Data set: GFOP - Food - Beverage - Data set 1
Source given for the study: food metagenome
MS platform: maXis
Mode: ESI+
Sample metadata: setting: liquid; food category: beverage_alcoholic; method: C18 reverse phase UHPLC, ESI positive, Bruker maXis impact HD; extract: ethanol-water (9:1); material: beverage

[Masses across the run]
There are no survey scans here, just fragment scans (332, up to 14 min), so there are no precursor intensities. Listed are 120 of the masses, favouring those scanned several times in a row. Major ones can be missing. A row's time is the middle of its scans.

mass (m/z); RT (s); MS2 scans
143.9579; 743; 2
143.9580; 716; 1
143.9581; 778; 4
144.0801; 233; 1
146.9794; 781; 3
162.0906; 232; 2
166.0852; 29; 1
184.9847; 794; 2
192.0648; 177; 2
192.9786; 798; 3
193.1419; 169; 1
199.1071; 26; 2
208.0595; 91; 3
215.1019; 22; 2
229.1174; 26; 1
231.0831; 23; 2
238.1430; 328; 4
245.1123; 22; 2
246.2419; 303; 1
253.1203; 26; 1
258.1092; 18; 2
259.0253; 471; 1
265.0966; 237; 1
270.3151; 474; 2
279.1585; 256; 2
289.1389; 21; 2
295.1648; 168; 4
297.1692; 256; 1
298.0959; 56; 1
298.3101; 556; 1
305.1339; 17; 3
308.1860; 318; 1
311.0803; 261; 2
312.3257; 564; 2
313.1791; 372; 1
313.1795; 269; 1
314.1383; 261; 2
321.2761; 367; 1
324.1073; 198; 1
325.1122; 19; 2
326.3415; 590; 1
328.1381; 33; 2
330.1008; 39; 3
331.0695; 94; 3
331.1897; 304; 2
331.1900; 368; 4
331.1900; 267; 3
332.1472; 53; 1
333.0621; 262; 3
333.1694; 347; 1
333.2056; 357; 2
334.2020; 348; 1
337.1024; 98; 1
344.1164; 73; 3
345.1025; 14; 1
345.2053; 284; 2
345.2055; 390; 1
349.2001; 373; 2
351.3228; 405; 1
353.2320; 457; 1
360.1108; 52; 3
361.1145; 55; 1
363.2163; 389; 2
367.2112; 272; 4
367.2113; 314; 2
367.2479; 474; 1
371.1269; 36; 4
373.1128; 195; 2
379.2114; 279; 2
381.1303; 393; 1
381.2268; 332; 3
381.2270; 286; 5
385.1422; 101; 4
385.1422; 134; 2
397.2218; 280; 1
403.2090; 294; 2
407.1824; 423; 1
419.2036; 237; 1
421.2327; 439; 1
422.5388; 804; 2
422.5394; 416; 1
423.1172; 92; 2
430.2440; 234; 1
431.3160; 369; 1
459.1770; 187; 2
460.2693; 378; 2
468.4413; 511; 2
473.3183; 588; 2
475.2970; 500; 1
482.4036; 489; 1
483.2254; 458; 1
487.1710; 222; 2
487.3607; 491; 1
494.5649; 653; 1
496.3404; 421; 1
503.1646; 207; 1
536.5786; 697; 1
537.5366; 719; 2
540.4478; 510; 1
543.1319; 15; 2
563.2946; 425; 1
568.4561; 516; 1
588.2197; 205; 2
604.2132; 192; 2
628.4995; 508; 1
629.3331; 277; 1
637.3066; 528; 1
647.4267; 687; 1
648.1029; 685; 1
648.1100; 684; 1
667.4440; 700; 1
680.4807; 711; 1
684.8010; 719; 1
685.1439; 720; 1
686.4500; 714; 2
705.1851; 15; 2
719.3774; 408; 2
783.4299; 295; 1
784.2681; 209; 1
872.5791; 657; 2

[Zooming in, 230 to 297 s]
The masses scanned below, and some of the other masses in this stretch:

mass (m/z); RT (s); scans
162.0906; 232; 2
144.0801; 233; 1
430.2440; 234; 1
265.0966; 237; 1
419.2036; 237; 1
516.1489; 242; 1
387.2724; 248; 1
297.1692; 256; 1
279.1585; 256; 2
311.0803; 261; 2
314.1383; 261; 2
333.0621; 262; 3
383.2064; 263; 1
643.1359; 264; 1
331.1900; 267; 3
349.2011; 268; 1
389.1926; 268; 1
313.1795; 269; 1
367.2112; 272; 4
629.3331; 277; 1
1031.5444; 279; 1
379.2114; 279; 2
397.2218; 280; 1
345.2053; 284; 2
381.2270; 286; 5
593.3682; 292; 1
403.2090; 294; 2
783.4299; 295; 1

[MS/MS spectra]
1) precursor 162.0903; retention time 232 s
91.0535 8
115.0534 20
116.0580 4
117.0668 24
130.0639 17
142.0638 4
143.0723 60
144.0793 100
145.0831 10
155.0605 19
Likely Indole-3-ethanol, OCCc1c[nH]c2ccccc12 (C10H11NO, [M+H]+). Estimated probability 0.77. Class: Indoles and derivatives.
Peaks: m/z 91.0535 C7H7+ (loss of C3H5NO); m/z 115.0534 C9H7+ (loss of CH5NO); m/z 130.0639 C9H8N+ indolylmethyl (quinolinium); m/z 143.0723 C10H9N+•; m/z 144.0793 C10H10N+ (loss of H2O)
Possible structures for C10H11NO [M+H]+ (probability): 0.77 Indole-3-ethanol, OCCc1c[nH]c2ccccc12; 0.23 something else

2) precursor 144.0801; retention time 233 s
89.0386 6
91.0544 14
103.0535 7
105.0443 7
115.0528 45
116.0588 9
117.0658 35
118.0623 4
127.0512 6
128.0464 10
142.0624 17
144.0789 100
Appears at about the same time as scan 1, and together they fit one molecule, C10H11NO, as [M+H]+ there and [M+H-H2O]+ here. That would make the ion C10H10N+.

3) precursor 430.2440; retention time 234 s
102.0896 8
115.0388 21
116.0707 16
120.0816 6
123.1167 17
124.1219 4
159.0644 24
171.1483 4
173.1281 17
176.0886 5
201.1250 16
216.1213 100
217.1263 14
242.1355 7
Likely COC(=O)CCC(=O)OCCN1C(C)(C)CC(OC(=O)CCC(=O)OC)CC1(C)C (C21H35NO8, [M+H]+). Estimated probability 0.76.
Peaks: m/z 115.0388 C5H7O3+; m/z 116.0707 C5H10NO2+; m/z 123.1167 C9H15+; m/z 159.0644 C7H11O4+; m/z 201.1250 C14H17O+; m/z 216.1213 C10H18NO4+
Possible structures for C21H35NO8 [M+H]+ (probability): 0.76 COC(=O)CCC(=O)OCCN1C(C)(C)CC(OC(=O)CCC(=O)OC)CC1(C)C; 0.24 something else

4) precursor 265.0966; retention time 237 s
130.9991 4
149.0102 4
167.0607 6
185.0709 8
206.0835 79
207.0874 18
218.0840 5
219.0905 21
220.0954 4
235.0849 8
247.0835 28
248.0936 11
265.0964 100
Likely Perlolyrine, OCc1ccc(-c2nccc3c2[nH]c2ccccc23)o1 (C16H12N2O2, [M+H]+). Estimated probability 0.74.
Peaks: m/z 185.0709 C11H9N2O+ (loss of C5H4O); m/z 206.0835 C14H10N2+•; m/z 219.0905 C15H11N2+ (loss of CH2O2); m/z 235.0849 C15H11N2O+ (loss of CH2O); m/z 248.0936 C16H12N2O+•; m/z 265.0964 C16H13N2O2+ precursor
Possible structures for C16H12N2O2 [M+H]+ (probability): 0.74 Perlolyrine, OCc1ccc(-c2nccc3c2[nH]c2ccccc23)o1; 0.26 something else

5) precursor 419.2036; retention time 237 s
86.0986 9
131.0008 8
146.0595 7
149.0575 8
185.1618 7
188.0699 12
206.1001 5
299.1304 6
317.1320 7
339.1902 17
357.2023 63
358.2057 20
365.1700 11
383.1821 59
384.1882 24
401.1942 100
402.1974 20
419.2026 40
Best ion formula, uncertain: C21H32NaO7+. Estimated probability 0.77.
Peaks: m/z 149.0575 C7H10NaO2+; m/z 339.1902 C20H28NaO3+ (loss of CH4O4); m/z 357.2023 C20H30NaO4+ (loss of CH2O3); m/z 419.2026 C21H32NaO7+ precursor

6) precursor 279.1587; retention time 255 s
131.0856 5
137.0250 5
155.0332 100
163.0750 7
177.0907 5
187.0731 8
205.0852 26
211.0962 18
Ion C16H23O4+, likely [M+H]+ of C16H22O4; structure open. Estimated probability 0.98.
Peaks: m/z 131.0856 C10H11+ (loss of C6H12O4); m/z 155.0332 C7H7O4+ (loss of C9H16); m/z 163.0750 C10H11O2+ (loss of C6H12O2); m/z 177.0907 C11H13O2+ (loss of C5H10O2); m/z 205.0852 C12H13O3+ (loss of C4H10O); m/z 211.0962 C11H15O4+ (loss of C5H8)
Possible structures for C16H22O4 [M+H]+ (probability): 0.44 CC(C)=CCC1=C(O)C(O)(CC=C(C)C)C(=O)CC1=O; 0.56 something else

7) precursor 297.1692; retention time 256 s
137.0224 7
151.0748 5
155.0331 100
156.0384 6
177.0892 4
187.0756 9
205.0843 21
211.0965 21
Best ion formula, uncertain: C16H25O5+. Another ion of the same compound would help confirm this. Estimated probability 0.75.
Peaks: m/z 137.0224 C7H5O3+ (loss of C9H20O2); m/z 151.0748 C9H11O2+ (loss of C7H14O3); m/z 155.0331 C7H7O4+ (loss of C9H18O); m/z 177.0892 C11H13O2+ (loss of C5H12O3); m/z 211.0965 C11H15O4+ (loss of C5H10O)

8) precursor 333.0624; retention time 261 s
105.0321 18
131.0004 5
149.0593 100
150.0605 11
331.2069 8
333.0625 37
Likely Sulfadimethoxine, COc1cc(NS(=O)(=O)c2ccc(N)cc2)nc(OC)n1 (C12H14N4O4S, [M+Na]+). Estimated probability 0.74. Class: Benzene and substituted derivatives. Another ion of the same compound would help confirm this.
Peaks: m/z 105.0321 C7H5O+; m/z 149.0593 C9H9O2+ (loss of C3H5N4NaO2S); m/z 333.0625 C12H14N4NaO4S+ precursor

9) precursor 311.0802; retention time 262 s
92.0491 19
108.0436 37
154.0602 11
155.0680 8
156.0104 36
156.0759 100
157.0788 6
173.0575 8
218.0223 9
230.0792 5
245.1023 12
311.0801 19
Elutes with scan 8, and together they fit one molecule, C12H14N4O4S, as [M+Na]+ there and [M+H]+ here. Likely Sulfadimethoxine, COc1cc(NS(=O)(=O)c2ccc(N)cc2)nc(OC)n1 (C12H14N4O4S, [M+H]+). Estimated probability 0.79. Class: Benzene and substituted derivatives.
Peaks: m/z 92.0491 C6H6N+; m/z 108.0436 C6H6NO+; m/z 154.0602 C6H8N3O2+ (loss of C6H7NO2S); m/z 156.0104 C6H6NO2S+ (loss of C6H9N3O2); m/z 156.0759 C6H10N3O2+ (loss of C6H5NO2S); m/z 218.0223 C6H8N3O4S+ (loss of C6H7N); m/z 245.1023 C12H13N4O2+ (loss of H2O2S); m/z 311.0801 C12H15N4O4S+ precursor
Possible structures for C12H14N4O4S [M+H]+ (probability): 0.79 Sulfadimethoxine, COc1cc(NS(=O)(=O)c2ccc(N)cc2)nc(OC)n1; 0.09 sulphamoprine, COc1cc(OC)nc(NS(=O)(=O)c2ccc(N)cc2)n1; 0.05 Sulfadoxine, COc1ncnc(NS(=O)(=O)c2ccc(N)cc2)c1OC; 0.07 something else

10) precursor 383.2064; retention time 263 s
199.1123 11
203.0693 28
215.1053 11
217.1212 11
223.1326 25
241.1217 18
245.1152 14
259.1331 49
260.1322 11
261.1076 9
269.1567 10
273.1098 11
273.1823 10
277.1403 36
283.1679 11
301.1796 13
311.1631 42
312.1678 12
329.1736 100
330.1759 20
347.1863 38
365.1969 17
Ion C20H31O7+, likely [M+H]+ of C20H30O7; structure open. Estimated probability 0.80.
Peaks: m/z 203.0693 C12H11O3+; m/z 217.1212 C14H17O2+ (loss of C6H14O5); m/z 223.1326 C13H19O3+ (loss of C7H12O4); m/z 269.1567 C11H25O7+ (loss of C9H6); m/z 273.1823 C18H25O2+ (loss of C2H6O5); m/z 277.1403 C16H21O4+ (loss of C4H10O3); m/z 283.1679 C19H23O2+; m/z 301.1796 C19H25O3+; m/z 311.1631 C20H23O3+; m/z 329.1736 C20H25O4+ (loss of 3 H2O)

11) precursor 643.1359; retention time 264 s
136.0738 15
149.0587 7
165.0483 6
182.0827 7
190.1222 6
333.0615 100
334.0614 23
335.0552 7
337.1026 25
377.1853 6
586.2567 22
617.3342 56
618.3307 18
Elutes with scan 8, and the two masses fit one molecule, C12H14N4O4S, as [M+Na]+ there and [2M+Na]+ here. So this ion is probably C24H28N8NaO8S2+.
Peaks: m/z 136.0738 C6H8N4+•; m/z 190.1222 C12H16NO+

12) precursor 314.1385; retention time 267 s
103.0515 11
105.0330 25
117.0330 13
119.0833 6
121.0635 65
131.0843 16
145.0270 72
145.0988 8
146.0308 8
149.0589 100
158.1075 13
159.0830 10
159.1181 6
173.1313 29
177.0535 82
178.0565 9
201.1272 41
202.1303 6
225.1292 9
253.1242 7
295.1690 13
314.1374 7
The ion is C18H20NO4+. Estimated probability 1.00. Class: Phenols.
Peaks: m/z 105.0330 C7H5O+; m/z 117.0330 C8H5O+ (loss of C10H15NO3); m/z 121.0635 C8H9O+ (loss of C10H11NO3); m/z 131.0843 C10H11+ (loss of C8H9NO4); m/z 145.0270 C9H5O2+ (loss of C9H15NO2); m/z 149.0589 C9H9O2+ (loss of C9H11NO2); m/z 158.1075 C12H14+•; m/z 173.1313 C13H17+ (loss of C5H3NO4); m/z 177.0535 C10H9O3+ (loss of C8H11NO); m/z 201.1272 C14H17O+ (loss of C4H3NO3); m/z 314.1374 C18H20NO4+ precursor

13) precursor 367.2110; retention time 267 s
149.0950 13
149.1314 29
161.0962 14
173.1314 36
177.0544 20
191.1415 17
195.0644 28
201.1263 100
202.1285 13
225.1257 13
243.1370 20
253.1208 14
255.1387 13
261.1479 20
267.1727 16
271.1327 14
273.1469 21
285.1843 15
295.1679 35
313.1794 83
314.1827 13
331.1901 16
Ion C20H31O6+, likely [M+H]+ of C20H30O6; structure open. Estimated probability 0.88.
Peaks: m/z 149.0950 C10H13O+; m/z 149.1314 C11H17+; m/z 161.0962 C11H13O+; m/z 173.1314 C13H17+ (loss of C7H14O6); m/z 177.0544 C10H9O3+ (loss of C10H22O3); m/z 191.1415 C13H19O+ (loss of C7H12O5); m/z 195.0644 C10H11O4+ (loss of C10H20O2); m/z 201.1263 C14H17O+ (loss of C6H14O5); m/z 253.1208 C17H17O2+; m/z 261.1479 C16H21O3+ (loss of C4H10O3); m/z 267.1727 C19H23O+; m/z 271.1327 C17H19O3+; m/z 273.1469 C17H21O3+; m/z 285.1843 C19H25O2+; m/z 295.1679 C20H23O2+; m/z 313.1794 C20H25O3+ (loss of 3 H2O); m/z 331.1901 C20H27O4+ (loss of 2 H2O)
Possible structures for C20H30O6 [M+H]+ (probability): 0.11 CCCCCC(O)C=CC1C(O)CC2OC(=CCCCC(=O)O)C(=O)C21; 0.04 CC(C)C(=O)C1=C(O)C2(O)C(CC3C(C)(C)C(C(C)(C)O)CC32O)C1=O; 0.85 something else

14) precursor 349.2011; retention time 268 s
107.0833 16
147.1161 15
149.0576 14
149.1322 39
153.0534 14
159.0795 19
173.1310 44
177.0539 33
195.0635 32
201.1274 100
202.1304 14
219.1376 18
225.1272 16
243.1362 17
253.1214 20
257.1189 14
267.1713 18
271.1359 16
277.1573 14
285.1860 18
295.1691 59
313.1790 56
Appears at about the same time as scan 13, and together they fit one molecule, C20H30O6, as [M+H]+ there and [M+H-H2O]+ here. So this ion is probably C20H29O5+.
Peaks: m/z 147.1161 C11H15+; m/z 149.1322 C11H17+; m/z 153.0534 C8H9O3+ (loss of C12H20O2); m/z 159.0795 C11H11O+ (loss of C9H18O4); m/z 173.1310 C13H17+ (loss of C7H12O5); m/z 177.0539 C10H9O3+ (loss of C10H20O2); m/z 195.0635 C10H11O4+ (loss of C10H18O); m/z 201.1274 C14H17O+ (loss of C6H12O4); m/z 219.1376 C14H19O2+ (loss of C6H10O3); m/z 243.1362 C16H19O2+ (loss of C4H10O3); m/z 253.1214 C17H17O2+; m/z 267.1713 C19H23O+; m/z 277.1573 C20H21O+; m/z 295.1691 C20H23O2+ (loss of 3 H2O); m/z 313.1790 C20H25O3+ (loss of 2 H2O)
Possible structures for C20H28O5 [M+H]+ (probability): 0.33 Isocohumulone, CC(C)=CCC(=O)C1(O)C(O)=C(C(=O)C(C)C)C(=O)C1CC=C(C)C; 0.08 CC(C)=CCC12CC(C(C)(C)O)C(C(=O)C(C(=O)C(C)C)=C1O)C2=O; 0.59 something else

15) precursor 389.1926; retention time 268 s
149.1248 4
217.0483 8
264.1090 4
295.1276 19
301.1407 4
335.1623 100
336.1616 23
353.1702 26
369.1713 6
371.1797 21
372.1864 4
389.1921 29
Comes out with scan 13, and together they fit one molecule, C20H30O6, as [M+H]+ there and [M+Na]+ here. The ion is then C20H30NaO6+.

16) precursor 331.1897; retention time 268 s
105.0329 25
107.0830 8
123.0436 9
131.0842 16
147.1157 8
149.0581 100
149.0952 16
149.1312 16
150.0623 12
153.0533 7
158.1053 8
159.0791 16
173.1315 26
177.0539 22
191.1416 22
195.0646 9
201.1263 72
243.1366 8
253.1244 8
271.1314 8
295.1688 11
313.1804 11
Ion C20H27O4+, likely [M+H]+ of C20H26O4; structure open. Estimated probability 0.70.
Peaks: m/z 105.0329 C7H5O+; m/z 123.0436 C7H7O2+; m/z 131.0842 C10H11+; m/z 147.1157 C11H15+ (loss of C9H12O4); m/z 149.0581 C9H9O2+ (loss of C11H18O2); m/z 149.0952 C10H13O+ (loss of C10H14O3); m/z 149.1312 C11H17+ (loss of C9H10O4); m/z 153.0533 C8H9O3+ (loss of C12H18O); m/z 159.0791 C11H11O+ (loss of C9H16O3); m/z 173.1315 C13H17+ (loss of C7H10O4); m/z 177.0539 C10H9O3+ (loss of C10H18O); m/z 191.1416 C13H19O+ (loss of C7H8O3); m/z 195.0646 C10H11O4+ (loss of C10H16); m/z 201.1263 C14H17O+ (loss of C6H10O3); m/z 243.1366 C16H19O2+ (loss of C4H8O2); m/z 271.1314 C17H19O3+ (loss of C3H8O); m/z 295.1688 C20H23O2+ (loss of 2 H2O)

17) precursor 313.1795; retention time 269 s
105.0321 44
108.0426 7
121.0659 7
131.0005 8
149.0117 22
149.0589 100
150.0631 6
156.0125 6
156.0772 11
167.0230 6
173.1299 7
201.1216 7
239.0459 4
Appears at about the same time as scan 16, and together they fit one molecule, C20H26O4, as [M+H]+ there and [M+H-H2O]+ here. The ion is then C20H25O3+.
Peaks: m/z 105.0321 C7H5O+; m/z 149.0589 C9H9O2+ (loss of C11H16O)

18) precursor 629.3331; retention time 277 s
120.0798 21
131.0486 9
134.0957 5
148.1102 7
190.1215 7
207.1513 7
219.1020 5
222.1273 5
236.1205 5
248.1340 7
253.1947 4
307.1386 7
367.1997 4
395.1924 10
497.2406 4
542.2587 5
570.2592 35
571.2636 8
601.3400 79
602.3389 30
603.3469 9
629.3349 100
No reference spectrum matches. Formula: undetermined. Small ions: 134.0957 C9H12N+, 120.0798 C8H10N+.

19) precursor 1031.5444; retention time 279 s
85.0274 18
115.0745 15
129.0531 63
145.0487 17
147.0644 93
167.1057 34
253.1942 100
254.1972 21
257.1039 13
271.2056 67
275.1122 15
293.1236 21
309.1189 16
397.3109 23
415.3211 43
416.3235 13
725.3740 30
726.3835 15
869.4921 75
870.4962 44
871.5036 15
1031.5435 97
The ion is C51H83O21+. Estimated probability 1.00. Class: Steroids and steroid derivatives.
Peaks: m/z 85.0274 C4H5O2+; m/z 115.0745 C6H11O2+; m/z 129.0531 C6H9O3+; m/z 145.0487 C6H9O4+; m/z 147.0644 C6H11O4+; m/z 167.1057 C10H15O2+; m/z 253.1942 C19H25+; m/z 271.2056 C19H27O+; m/z 275.1122 C12H19O7+; m/z 1031.5435 C51H83O21+ precursor

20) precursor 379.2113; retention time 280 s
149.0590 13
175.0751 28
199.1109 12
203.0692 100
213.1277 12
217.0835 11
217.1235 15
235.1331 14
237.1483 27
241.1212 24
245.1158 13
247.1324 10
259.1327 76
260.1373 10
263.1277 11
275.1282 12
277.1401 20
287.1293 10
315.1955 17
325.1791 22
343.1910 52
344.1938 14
Ion C21H31O6+, likely [M+H]+ of C21H30O6; structure open. Estimated probability 0.91.
Peaks: m/z 149.0590 C9H9O2+; m/z 175.0751 C11H11O2+; m/z 199.1109 C14H15O+ (loss of C7H16O5); m/z 203.0692 C12H11O3+ (loss of C9H20O3); m/z 217.0835 C13H13O3+ (loss of C8H18O3); m/z 237.1483 C14H21O3+ (loss of C7H10O3); m/z 245.1158 C15H17O3+ (loss of C6H14O3); m/z 247.1324 C15H19O3+ (loss of C6H12O3); m/z 259.1327 C16H19O3+ (loss of C5H12O3); m/z 263.1277 C15H19O4+ (loss of C6H12O2); m/z 277.1401 C16H21O4+ (loss of C5H10O2); m/z 315.1955 C20H27O3+ (loss of CH2O2 + H2O); m/z 325.1791 C21H25O3+ (loss of 3 H2O)

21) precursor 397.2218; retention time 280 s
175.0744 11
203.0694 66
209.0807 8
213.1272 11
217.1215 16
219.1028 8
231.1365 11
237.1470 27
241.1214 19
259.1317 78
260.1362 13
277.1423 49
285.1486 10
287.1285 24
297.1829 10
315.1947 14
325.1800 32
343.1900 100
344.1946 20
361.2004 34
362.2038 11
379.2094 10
Ion C21H33O7+, likely [M+H]+ of C21H32O7; structure open. Estimated probability 0.90.
Peaks: m/z 175.0744 C11H11O2+; m/z 203.0694 C12H11O3+; m/z 209.0807 C11H13O4+ (loss of C10H20O3); m/z 213.1272 C15H17O+; m/z 217.1215 C14H17O2+ (loss of C7H16O5); m/z 231.1365 C15H19O2+ (loss of C6H14O5); m/z 237.1470 C14H21O3+ (loss of C7H12O4); m/z 277.1423 C16H21O4+ (loss of C5H12O3); m/z 285.1486 C18H21O3+; m/z 297.1829 C20H25O2+; m/z 315.1947 C20H27O3+; m/z 325.1800 C21H25O3+; m/z 343.1900 C21H27O4+ (loss of 3 H2O); m/z 361.2004 C21H29O5+ (loss of 2 H2O); m/z 379.2094 C21H31O6+ (loss of H2O)

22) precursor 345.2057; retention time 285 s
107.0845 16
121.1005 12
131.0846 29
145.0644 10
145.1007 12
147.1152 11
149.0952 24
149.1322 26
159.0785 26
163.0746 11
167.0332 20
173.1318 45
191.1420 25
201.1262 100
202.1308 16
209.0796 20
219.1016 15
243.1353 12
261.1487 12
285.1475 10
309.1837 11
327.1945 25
The ion is C21H29O4+. Estimated probability 1.00.
Peaks: m/z 107.0845 C8H11+; m/z 121.1005 C9H13+; m/z 131.0846 C10H11+; m/z 145.0644 C10H9O+; m/z 145.1007 C11H13+; m/z 147.1152 C11H15+ (loss of C10H14O4); m/z 149.0952 C10H13O+ (loss of C11H16O3); m/z 149.1322 C11H17+ (loss of C10H12O4); m/z 159.0785 C11H11O+ (loss of C10H18O3); m/z 163.0746 C10H11O2+ (loss of C11H18O2); m/z 167.0332 C8H7O4+ (loss of C13H22); m/z 173.1318 C13H17+ (loss of C8H12O4); m/z 191.1420 C13H19O+ (loss of C8H10O3); m/z 201.1262 C14H17O+ (loss of C7H12O3); m/z 209.0796 C11H13O4+ (loss of C10H16); m/z 219.1016 C13H15O3+ (loss of C8H14O); m/z 243.1353 C16H19O2+ (loss of C5H10O2); m/z 261.1487 C16H21O3+ (loss of C5H8O); m/z 285.1475 C18H21O3+ (loss of C3H8O); m/z 309.1837 C21H25O2+ (loss of 2 H2O); m/z 327.1945 C21H27O3+ (loss of H2O)

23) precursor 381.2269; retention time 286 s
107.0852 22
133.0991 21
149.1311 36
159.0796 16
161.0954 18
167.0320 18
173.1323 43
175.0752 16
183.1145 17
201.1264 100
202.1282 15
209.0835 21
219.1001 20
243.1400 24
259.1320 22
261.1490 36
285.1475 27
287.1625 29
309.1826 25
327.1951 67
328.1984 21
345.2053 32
Best ion formula, uncertain: C21H33O6+. Estimated probability 0.53.
Peaks: m/z 107.0852 C8H11+; m/z 149.1311 C11H17+; m/z 159.0796 C11H11O+; m/z 161.0954 C11H13O+; m/z 167.0320 C8H7O4+; m/z 173.1323 C13H17+; m/z 175.0752 C11H11O2+; m/z 201.1264 C14H17O+ (loss of C7H16O5); m/z 219.1001 C13H15O3+ (loss of C8H18O3); m/z 285.1475 C18H21O3+; m/z 287.1625 C18H23O3+; m/z 309.1826 C21H25O2+; m/z 327.1951 C21H27O3+ (loss of 3 H2O); m/z 345.2053 C21H29O4+ (loss of 2 H2O)

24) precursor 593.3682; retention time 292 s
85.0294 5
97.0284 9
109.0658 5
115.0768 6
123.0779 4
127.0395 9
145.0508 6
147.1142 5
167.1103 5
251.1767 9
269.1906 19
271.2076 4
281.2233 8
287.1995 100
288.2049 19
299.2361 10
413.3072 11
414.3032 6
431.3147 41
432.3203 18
Ion C33H53O9+, likely [M+H]+ of C33H52O9; structure open. Estimated probability 0.72. Class: Steroids and steroid derivatives.
Peaks: m/z 97.0284 C5H5O2+; m/z 251.1767 C19H23+; m/z 281.2233 C21H29+; m/z 287.1995 C19H27O2+; m/z 299.2361 C21H31O+; m/z 431.3147 C27H43O4+ (loss of C6H10O5)

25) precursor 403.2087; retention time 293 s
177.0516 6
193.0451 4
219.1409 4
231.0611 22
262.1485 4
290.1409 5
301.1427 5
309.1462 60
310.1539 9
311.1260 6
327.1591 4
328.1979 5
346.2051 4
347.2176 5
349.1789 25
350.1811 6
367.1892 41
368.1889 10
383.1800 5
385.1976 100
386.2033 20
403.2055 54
Best ion formula, uncertain: C21H32NaO6+.

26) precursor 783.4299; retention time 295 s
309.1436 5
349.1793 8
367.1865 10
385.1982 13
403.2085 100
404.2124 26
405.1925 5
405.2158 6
Ion C42H64NaO12+, likely [2M+Na]+ of C21H32O6; structure open. Another ion of the same compound would help confirm this. Estimated probability 0.90.
Peaks: m/z 309.1436 C18H22NaO3+; m/z 405.1925 C15H33O12+

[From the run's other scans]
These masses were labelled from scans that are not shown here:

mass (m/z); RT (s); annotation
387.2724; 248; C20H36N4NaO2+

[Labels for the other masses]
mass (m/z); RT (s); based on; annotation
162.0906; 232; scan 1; likely Indole-3-ethanol, C10H11NO [M+H]+
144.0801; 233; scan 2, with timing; probably [M+H-H2O]+ of the molecule that gives 162.0906 (likely Indole-3-ethanol)
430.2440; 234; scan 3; likely COC(=O)CCC(=O)OCCN1C(C)(C)CC(OC(=O)CCC(=O)OC)CC1(C)C, C21H35NO8 [M+H]+, usually a lab contaminant
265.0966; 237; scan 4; likely Perlolyrine, C16H12N2O2 [M+H]+
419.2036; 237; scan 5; tentatively C21H32NaO7+
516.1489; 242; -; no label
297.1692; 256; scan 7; tentatively C16H25O5+
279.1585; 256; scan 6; probably C16H22O4 [M+H]+
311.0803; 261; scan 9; likely Sulfadimethoxine, C12H14N4O4S [M+H]+, often an added standard
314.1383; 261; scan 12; C18H20NO4+
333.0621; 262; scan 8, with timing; probably [M+Na]+ of the molecule that gives 311.0803 (likely Sulfadimethoxine), often an added standard
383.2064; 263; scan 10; probably C20H30O7 [M+H]+
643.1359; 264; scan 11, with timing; probably [2M+Na]+ of the molecule that gives 311.0803 (likely Sulfadimethoxine), often an added standard
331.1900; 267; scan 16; probably C20H26O4 [M+H]+
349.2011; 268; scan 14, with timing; probably [M+H-H2O]+ of the molecule that gives 367.2112 (C20H30O6)
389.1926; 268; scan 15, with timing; probably [M+Na]+ of the molecule that gives 367.2112 (C20H30O6)
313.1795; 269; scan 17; probably C20H24O3 [M+H]+
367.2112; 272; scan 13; probably C20H30O6 [M+H]+
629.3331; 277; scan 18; no label
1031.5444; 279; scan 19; C51H83O21+
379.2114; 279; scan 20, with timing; probably [M+H-H2O]+ of the molecule that gives 397.2218 (C21H32O7)
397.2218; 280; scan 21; probably C21H32O7 [M+H]+
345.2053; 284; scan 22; C21H29O4+
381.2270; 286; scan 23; tentatively C21H33O6+
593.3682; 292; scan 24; probably C33H52O9 [M+H]+
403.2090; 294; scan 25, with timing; probably [M+Na]+ of the molecule that gives 783.4299 (C21H32O6)
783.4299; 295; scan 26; probably C21H32O6 [2M+Na]+

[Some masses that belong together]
- At 232 s, 2 masses probably come from one molecule, likely Indole-3-ethanol (C10H11NO): 162.0906 [M+H]+ and 144.0801 [M+H-H2O]+.
- At 261 s, 3 masses probably come from one molecule, likely Sulfadimethoxine (C12H14N4O4S), often an added standard: 311.0803 [M+H]+, 333.0621 [M+Na]+ and 643.1359 [2M+Na]+.
- At 272 s, 3 masses probably come from one molecule, C20H30O6: 367.2112 [M+H]+, 389.1926 [M+Na]+ and 349.2011 [M+H-H2O]+.
- At 280 s, 2 masses probably come from one molecule, C21H32O7: 397.2218 [M+H]+ and 379.2114 [M+H-H2O]+.
- At 295 s, 2 masses probably come from one molecule, C21H32O6: 783.4299 [2M+Na]+ and 403.2090 [M+Na]+.